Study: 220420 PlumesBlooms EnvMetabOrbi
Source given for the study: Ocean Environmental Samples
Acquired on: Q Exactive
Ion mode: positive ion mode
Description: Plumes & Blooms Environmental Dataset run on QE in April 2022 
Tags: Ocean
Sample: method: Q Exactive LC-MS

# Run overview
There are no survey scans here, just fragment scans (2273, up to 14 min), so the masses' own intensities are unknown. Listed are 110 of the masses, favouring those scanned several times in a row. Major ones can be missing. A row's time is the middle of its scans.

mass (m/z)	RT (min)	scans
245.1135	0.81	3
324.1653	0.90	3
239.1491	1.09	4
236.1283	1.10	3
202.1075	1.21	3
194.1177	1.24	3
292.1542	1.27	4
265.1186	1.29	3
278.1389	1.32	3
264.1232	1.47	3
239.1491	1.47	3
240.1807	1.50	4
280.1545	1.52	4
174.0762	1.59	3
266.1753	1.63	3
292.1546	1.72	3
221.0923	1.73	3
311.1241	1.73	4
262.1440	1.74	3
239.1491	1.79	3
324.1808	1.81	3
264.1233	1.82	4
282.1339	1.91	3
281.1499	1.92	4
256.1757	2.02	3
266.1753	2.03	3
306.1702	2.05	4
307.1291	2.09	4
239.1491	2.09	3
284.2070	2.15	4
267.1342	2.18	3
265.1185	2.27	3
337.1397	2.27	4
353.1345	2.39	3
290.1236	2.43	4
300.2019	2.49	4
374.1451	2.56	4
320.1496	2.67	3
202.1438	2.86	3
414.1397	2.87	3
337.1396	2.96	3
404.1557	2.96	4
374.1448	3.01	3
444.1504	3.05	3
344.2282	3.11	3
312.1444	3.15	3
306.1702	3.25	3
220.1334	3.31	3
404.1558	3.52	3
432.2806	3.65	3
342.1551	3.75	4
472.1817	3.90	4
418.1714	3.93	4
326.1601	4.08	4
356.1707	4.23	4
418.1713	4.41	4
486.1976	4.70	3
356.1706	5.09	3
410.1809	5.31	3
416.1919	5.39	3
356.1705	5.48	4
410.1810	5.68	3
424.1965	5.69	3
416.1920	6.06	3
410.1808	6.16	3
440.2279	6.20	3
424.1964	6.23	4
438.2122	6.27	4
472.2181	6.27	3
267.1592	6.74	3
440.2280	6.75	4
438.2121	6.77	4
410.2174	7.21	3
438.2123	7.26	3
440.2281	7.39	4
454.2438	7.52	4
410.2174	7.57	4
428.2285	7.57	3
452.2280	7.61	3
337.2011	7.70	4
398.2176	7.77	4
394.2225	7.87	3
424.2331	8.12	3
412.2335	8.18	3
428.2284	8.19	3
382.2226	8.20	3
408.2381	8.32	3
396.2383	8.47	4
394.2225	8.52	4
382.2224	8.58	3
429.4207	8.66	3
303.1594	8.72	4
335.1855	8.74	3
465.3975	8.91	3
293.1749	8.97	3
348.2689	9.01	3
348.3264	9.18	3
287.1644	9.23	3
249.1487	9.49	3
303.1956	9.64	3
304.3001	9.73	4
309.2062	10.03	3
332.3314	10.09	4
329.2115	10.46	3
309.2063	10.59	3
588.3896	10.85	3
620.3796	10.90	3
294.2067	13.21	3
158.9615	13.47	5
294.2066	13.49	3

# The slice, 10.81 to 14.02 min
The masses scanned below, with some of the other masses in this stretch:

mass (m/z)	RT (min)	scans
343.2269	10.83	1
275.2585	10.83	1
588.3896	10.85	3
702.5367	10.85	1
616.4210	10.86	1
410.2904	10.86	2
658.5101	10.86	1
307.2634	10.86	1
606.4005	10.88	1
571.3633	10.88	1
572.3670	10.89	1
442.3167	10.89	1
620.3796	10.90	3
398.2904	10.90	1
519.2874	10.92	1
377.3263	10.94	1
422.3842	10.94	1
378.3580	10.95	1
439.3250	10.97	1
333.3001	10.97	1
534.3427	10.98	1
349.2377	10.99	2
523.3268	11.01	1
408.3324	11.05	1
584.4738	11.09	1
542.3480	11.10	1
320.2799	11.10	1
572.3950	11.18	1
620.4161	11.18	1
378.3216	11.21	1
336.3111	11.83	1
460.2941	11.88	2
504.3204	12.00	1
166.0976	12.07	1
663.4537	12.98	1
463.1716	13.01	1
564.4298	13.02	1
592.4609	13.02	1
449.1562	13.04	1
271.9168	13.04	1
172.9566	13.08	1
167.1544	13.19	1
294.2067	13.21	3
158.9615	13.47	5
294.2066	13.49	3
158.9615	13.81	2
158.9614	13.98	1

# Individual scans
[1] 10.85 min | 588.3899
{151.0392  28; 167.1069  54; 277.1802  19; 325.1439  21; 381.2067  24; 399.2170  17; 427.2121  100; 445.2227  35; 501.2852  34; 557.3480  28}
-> Tentative composition C34H54NO7+. Confidence 0.51.
Fragment ions:
- 557.3480 = C33H49O7+
- 501.2852 = C29H41O7+
- 445.2227 = C25H33O7+
- 399.2170 = C24H31O5+
- 277.1802 = C17H25O3+
- 167.1069 = C10H15O2+
- 151.0392 = C8H7O3+

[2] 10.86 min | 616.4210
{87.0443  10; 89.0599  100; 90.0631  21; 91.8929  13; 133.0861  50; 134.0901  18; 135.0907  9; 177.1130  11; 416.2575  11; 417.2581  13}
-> Fragments with one fitting formula: 133.0861 C6H13O3+, 89.0599 C4H9O2+, 87.0443 C4H7O2+.

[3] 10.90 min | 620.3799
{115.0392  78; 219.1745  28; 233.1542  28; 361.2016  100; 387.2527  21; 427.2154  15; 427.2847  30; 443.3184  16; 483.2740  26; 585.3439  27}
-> Likely formula C34H50O9 ([M+NH4]+, ion C34H54NO9+). This scan alone may not settle the call. Confidence 0.83.
Fragment ions:
- 585.3439 = C34H49O8+
- 443.3184 = C31H41NO+•
- 427.2847 = C27H39O4+
- 387.2527 = C24H35O4+
- 361.2016 = C21H29O5+
- 233.1542 = C15H21O2+
- 219.1745 = C15H23O+
- 115.0392 = C5H7O3+

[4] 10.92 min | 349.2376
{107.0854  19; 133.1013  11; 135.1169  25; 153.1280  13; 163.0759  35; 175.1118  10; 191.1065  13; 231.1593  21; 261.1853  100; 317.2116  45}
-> Likely formula C21H32O4 ([M+H]+, ion C21H33O4+). Confidence 0.88.
Fragment ions:
- 317.2116 = C20H29O3+
- 261.1853 = C17H25O2+
- 231.1593 = C12H23O4+
- 191.1065 = C12H15O2+
- 175.1118 = C12H15O+
- 163.0759 = C10H11O2+
- 153.1280 = C10H17O+
- 135.1169 = C10H15+
- 133.1013 = C10H13+
- 107.0854 = C8H11+

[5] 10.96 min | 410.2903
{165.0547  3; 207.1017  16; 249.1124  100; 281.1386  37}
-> Candidate ion formulas, none certain: C23H40NO5+, score 0.18.

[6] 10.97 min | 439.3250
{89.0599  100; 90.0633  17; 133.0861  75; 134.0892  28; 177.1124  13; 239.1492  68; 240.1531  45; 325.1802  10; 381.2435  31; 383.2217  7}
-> Fragments with one fitting formula: 133.0861 C6H13O3+, 89.0599 C4H9O2+.

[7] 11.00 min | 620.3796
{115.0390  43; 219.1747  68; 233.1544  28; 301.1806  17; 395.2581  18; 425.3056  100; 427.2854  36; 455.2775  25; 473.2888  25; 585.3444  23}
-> Likely formula C34H50O9 ([M+NH4]+, ion C34H54NO9+). Confidence 0.93.
Fragment ions:
- 585.3444 = C34H49O8+
- 427.2854 = C27H39O4+
- 425.3056 = C28H41O3+
- 395.2581 = C26H35O3+
- 301.1806 = C19H25O3+
- 233.1544 = C15H21O2+
- 219.1747 = C15H23O+
- 115.0390 = C5H7O3+

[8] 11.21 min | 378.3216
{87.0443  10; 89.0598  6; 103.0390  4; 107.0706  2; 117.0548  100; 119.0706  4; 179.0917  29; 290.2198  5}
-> Tentatively methyl 2-[2-(2-tridecoxyethoxy)ethoxy]acetate, CCCCCCCCCCCCCOCCOCCOCC(=O)OC or a related isomer (C20H40O5, [M+NH4]+). Confidence 0.54.
Fragment ions:
- 179.0917 = C7H15O5+
- 117.0548 = C5H9O3+
- 87.0443 = C4H7O2+

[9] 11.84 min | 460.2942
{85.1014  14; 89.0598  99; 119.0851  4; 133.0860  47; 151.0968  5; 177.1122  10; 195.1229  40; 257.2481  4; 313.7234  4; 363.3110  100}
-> Likely formula C20H42O8S ([M+NH4]+, ion C20H46NO8S+). Confidence 0.99. Likely class: Organic sulfuric acids and derivatives.
Fragment ions:
- 363.3110 = C20H43O5+
- 257.2481 = C16H33O2+
- 195.1229 = C8H19O5+
- 177.1122 = C8H17O4+
- 151.0968 = C6H15O4+
- 133.0860 = C6H13O3+
- 89.0598 = C4H9O2+
- 85.1014 = C6H13+

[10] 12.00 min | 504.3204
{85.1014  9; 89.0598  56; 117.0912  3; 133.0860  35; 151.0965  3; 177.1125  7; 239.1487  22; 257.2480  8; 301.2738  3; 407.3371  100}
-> Tentatively C12-alkyl-5-ethoxy-sulfate, CCCCCCCCCCCCOCCOCCOCCOCCOCCOS(=O)(=O)O or a related isomer (C22H46O9S, [M+NH4]+). Confidence 0.64. Likely class: Organic sulfuric acids and derivatives.
Fragment ions:
- 407.3371 = C22H47O6+
- 257.2480 = C16H33O2+
- 239.1487 = C10H23O6+
- 177.1125 = C8H17O4+
- 133.0860 = C6H13O3+
- 89.0598 = C4H9O2+
- 85.1014 = C6H13+

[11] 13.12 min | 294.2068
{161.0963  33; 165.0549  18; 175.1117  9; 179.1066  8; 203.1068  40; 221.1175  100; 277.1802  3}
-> The ion is C17H28NO3+. Confidence 1.00. Likely class: Benzene and substituted derivatives.
Fragment ions:
- 221.1175 = C13H17O3+
- 179.1066 = C11H15O2+
- 175.1117 = C12H15O+
- 165.0549 = C9H9O3+
- 161.0963 = C11H13O+

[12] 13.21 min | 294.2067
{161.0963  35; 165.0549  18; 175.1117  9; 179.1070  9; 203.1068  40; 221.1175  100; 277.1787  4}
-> The ion is C17H28NO3+. Confidence 1.00. Likely class: Benzene and substituted derivatives.
Fragment ions:
- 221.1175 = C13H17O3+
- 179.1070 = C11H15O2+
- 175.1117 = C12H15O+
- 165.0549 = C9H9O3+
- 161.0963 = C11H13O+

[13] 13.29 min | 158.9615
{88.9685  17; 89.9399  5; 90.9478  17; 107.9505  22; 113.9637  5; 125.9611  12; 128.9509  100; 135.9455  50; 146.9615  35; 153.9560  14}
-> Likely salt cluster ion. Confidence 0.80.

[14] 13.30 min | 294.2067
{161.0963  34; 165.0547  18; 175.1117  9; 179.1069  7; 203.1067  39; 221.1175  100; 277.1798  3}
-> The ion is C17H28NO3+. Confidence 1.00. Likely class: Benzene and substituted derivatives.
Fragment ions:
- 221.1175 = C13H17O3+
- 179.1069 = C11H15O2+
- 175.1117 = C12H15O+
- 165.0547 = C9H9O3+
- 161.0963 = C11H13O+

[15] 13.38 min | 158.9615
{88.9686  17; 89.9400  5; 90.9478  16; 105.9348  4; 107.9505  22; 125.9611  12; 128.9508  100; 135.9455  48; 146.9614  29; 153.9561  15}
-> Likely salt cluster ion. Confidence 0.80.

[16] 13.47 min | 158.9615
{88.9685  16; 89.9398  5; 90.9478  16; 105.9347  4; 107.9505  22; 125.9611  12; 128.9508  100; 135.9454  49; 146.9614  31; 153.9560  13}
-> Likely salt cluster ion. Confidence 0.80.

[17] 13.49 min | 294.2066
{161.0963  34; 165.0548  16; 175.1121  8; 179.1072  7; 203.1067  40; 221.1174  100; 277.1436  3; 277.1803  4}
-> The ion is C17H28NO3+. Confidence 1.00. Likely class: Benzene and substituted derivatives.
Fragment ions:
- 221.1174 = C13H17O3+
- 179.1072 = C11H15O2+
- 175.1121 = C12H15O+
- 165.0548 = C9H9O3+
- 161.0963 = C11H13O+

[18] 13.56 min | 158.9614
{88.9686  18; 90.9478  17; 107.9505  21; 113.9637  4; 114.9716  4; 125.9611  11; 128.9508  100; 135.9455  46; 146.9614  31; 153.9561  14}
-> Likely salt cluster ion. Confidence 0.80.

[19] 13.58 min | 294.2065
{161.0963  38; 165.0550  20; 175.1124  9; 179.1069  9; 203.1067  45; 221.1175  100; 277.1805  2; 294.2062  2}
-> The ion is C17H28NO3+. Confidence 1.00. Likely class: Benzene and substituted derivatives.
Fragment ions:
- 294.2062 = precursor
- 221.1175 = C13H17O3+
- 179.1069 = C11H15O2+
- 175.1124 = C12H15O+
- 165.0550 = C9H9O3+
- 161.0963 = C11H13O+

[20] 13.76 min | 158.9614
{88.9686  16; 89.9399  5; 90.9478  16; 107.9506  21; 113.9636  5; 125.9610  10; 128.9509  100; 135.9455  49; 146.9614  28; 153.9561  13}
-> Likely salt cluster ion. Confidence 0.80.

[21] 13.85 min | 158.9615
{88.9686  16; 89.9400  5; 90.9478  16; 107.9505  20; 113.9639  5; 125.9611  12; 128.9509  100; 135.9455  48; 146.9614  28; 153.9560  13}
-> Likely salt cluster ion. Confidence 0.80.

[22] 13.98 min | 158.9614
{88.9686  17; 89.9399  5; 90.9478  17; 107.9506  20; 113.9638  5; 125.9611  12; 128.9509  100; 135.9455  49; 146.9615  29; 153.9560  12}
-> Likely salt cluster ion. Confidence 0.80.

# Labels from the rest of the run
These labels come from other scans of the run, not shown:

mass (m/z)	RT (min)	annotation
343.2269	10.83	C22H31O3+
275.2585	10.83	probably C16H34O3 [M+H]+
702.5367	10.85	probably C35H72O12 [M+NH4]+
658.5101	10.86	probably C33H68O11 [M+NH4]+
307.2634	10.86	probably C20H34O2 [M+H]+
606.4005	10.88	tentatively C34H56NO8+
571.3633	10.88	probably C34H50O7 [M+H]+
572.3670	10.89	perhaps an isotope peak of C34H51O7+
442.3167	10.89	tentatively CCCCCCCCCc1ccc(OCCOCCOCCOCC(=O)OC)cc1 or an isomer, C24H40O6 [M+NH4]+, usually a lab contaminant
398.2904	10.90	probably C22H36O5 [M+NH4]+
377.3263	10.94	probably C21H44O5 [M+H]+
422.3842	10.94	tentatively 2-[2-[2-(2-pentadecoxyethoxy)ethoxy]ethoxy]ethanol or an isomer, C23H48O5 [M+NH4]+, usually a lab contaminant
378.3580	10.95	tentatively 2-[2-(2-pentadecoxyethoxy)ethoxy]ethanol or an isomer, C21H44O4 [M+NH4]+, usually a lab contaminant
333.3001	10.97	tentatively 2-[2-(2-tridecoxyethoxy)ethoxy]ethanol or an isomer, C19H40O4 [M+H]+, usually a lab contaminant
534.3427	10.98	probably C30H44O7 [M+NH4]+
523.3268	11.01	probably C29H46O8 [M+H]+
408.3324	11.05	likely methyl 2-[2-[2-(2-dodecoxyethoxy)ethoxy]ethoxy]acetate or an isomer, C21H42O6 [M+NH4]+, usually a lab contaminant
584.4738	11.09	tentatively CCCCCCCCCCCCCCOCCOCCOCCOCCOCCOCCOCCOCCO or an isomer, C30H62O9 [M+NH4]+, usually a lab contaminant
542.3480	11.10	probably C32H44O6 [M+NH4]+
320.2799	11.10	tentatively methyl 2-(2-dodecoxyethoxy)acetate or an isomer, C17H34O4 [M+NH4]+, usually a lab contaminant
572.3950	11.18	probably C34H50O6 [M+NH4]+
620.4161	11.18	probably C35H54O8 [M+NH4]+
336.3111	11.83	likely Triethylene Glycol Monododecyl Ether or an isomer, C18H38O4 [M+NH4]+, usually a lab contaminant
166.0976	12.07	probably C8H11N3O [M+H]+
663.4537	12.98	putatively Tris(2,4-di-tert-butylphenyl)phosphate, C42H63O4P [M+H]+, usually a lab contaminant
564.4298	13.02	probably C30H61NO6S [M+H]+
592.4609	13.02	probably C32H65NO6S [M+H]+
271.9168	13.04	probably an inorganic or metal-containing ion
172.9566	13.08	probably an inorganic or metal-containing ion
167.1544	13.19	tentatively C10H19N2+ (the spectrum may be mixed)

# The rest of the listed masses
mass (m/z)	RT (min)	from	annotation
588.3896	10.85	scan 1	tentatively C34H54NO7+
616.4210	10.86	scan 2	unknown
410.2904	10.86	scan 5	unknown
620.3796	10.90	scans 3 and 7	probably C34H50O9 [M+NH4]+
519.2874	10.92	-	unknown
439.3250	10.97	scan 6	unknown
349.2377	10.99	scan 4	probably C21H32O4 [M+H]+
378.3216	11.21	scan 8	tentatively methyl 2-[2-(2-tridecoxyethoxy)ethoxy]acetate or an isomer, C20H40O5 [M+NH4]+, usually a lab contaminant
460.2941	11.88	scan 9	probably C20H42O8S [M+NH4]+
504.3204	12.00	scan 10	tentatively C12-alkyl-5-ethoxy-sulfate or an isomer, C22H46O9S [M+NH4]+, usually a lab contaminant
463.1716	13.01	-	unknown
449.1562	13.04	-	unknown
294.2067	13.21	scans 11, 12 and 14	C17H28NO3+
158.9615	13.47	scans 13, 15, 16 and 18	probably a salt cluster ion
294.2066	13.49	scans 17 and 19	C17H28NO3+
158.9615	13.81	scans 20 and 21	probably a salt cluster ion
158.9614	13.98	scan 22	probably a salt cluster ion